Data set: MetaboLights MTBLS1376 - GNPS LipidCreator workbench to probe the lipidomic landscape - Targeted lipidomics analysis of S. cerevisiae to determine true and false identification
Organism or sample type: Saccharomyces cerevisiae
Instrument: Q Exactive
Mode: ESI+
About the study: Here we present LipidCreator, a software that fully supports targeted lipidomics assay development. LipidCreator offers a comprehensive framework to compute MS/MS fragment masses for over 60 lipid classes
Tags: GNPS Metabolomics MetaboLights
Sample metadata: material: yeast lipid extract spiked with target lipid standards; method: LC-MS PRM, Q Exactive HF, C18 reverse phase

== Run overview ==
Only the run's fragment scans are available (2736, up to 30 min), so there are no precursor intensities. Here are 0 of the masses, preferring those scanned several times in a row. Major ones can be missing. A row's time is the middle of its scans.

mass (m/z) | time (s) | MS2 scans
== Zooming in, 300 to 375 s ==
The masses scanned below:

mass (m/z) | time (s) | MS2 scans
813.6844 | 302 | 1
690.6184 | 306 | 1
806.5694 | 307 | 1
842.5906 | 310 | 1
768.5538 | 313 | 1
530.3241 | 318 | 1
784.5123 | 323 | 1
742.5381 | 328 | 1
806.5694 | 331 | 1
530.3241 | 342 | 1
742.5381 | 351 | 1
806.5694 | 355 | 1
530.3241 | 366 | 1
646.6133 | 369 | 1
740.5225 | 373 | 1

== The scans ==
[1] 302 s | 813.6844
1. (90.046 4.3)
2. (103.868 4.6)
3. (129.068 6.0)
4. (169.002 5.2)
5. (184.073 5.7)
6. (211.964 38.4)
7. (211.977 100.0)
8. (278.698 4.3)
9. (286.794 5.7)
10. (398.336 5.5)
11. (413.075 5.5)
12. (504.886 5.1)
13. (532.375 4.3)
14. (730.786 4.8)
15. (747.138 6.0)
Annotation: Tentative composition C47H94N2O6P+. Some main peaks are unassigned, so the spectrum may be mixed.

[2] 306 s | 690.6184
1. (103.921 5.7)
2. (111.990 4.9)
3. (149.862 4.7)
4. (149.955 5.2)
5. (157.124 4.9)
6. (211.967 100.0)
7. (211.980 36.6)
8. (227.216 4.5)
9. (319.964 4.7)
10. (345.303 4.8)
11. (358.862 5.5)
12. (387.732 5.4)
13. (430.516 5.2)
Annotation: Reads as inorganic or metal-containing ion. Estimated probability 0.65.

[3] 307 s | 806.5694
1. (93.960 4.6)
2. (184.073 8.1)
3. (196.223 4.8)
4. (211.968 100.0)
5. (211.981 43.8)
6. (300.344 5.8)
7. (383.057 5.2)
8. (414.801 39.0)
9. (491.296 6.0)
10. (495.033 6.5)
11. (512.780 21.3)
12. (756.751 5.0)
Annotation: Tentative composition C46H81NO8P+. Some main peaks are unassigned, so the spectrum may be mixed.

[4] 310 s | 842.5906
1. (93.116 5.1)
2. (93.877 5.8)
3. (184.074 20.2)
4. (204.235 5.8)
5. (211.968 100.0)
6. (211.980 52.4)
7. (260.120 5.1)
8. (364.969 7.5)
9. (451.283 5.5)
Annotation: Tentative composition C46H85NO10P+.

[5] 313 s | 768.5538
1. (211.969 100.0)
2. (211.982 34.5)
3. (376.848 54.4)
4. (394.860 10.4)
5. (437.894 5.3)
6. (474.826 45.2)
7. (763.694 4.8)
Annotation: Tentative composition C43H79NO8P+. This scan alone may not settle the call. Some main peaks are unassigned, so the spectrum may be mixed.

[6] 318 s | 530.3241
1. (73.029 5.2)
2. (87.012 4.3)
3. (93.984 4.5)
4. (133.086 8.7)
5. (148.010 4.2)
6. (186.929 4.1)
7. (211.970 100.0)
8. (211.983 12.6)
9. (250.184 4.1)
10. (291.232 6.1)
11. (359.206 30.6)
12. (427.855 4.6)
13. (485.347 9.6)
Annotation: By mass alone: 133.086 C6H13O3+, 73.029 C3H5O2+.

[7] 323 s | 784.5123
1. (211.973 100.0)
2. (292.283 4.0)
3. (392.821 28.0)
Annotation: Tentative composition C42H75NO10P+.

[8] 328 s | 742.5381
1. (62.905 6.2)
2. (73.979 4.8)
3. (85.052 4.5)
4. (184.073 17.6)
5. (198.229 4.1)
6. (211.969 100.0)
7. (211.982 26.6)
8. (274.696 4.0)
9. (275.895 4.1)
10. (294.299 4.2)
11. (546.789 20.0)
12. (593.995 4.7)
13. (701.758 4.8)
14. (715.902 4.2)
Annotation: Tentative composition C41H77NO8P+. Some main peaks are unassigned, so the spectrum may be mixed.

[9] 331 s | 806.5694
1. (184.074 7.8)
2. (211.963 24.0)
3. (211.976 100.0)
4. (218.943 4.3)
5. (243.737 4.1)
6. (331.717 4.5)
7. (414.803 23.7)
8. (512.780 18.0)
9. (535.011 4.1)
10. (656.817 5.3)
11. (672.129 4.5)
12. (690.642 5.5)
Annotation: Tentative composition C46H81NO8P+.

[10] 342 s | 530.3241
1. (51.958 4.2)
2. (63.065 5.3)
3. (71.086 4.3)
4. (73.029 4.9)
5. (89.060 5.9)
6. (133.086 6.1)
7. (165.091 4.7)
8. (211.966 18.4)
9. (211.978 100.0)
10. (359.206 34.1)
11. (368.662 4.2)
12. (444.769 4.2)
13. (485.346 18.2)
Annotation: By mass alone: 133.086 C6H13O3+, 89.060 C4H9O2+.

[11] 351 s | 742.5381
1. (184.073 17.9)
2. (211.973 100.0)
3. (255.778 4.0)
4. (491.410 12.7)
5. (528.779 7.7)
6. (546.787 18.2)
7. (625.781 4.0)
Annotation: Tentative composition C41H77NO8P+. This scan alone may not settle the call.

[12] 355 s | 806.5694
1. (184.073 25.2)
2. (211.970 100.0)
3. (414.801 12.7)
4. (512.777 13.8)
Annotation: Tentative composition C46H81NO8P+.

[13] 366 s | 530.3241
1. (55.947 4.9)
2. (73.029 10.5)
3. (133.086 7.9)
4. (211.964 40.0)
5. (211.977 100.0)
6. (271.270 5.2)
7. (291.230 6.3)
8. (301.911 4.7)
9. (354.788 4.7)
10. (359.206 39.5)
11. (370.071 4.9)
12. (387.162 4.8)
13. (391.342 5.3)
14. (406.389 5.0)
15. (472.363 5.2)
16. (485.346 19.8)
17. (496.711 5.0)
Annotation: By mass alone: 133.086 C6H13O3+, 73.029 C3H5O2+.

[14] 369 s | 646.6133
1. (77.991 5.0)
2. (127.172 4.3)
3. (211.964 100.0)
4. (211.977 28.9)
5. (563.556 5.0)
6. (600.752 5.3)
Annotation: Reads as inorganic or metal-containing ion. Estimated probability 0.65.

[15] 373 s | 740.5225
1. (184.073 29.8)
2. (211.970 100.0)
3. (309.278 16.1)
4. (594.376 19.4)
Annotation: Tentative composition C41H75NO8P+. This scan alone may not settle the call.

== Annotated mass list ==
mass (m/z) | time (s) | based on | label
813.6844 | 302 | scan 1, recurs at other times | tentatively C47H94N2O6P+ (the spectrum may be mixed) (perhaps background, or a peak's tail)
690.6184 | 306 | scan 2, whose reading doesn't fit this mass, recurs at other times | not assigned (perhaps background, or a peak's tail)
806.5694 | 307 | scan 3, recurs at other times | tentatively C46H81NO8P+ (the spectrum may be mixed) (perhaps background, or a peak's tail)
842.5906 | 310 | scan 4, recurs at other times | tentatively C46H85NO10P+ (perhaps background, or a peak's tail)
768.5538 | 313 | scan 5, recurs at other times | tentatively C43H79NO8P+ (the spectrum may be mixed) (perhaps background, or a peak's tail)
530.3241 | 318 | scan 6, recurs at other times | not assigned (perhaps background, or a peak's tail)
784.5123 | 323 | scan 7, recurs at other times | tentatively C42H75NO10P+ (perhaps background, or a peak's tail)
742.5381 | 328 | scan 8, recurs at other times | tentatively C41H77NO8P+ (the spectrum may be mixed) (perhaps background, or a peak's tail)
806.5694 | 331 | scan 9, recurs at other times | tentatively C46H81NO8P+ (perhaps background, or a peak's tail)
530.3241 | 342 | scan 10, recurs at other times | not assigned (perhaps background, or a peak's tail)
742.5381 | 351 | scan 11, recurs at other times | tentatively C41H77NO8P+ (perhaps background, or a peak's tail)
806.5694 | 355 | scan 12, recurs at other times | tentatively C46H81NO8P+ (perhaps background, or a peak's tail)
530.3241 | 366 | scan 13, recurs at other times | not assigned (perhaps background, or a peak's tail)
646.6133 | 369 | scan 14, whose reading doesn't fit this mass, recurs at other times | not assigned (perhaps background, or a peak's tail)
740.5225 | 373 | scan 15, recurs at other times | tentatively C41H75NO8P+ (perhaps background, or a peak's tail)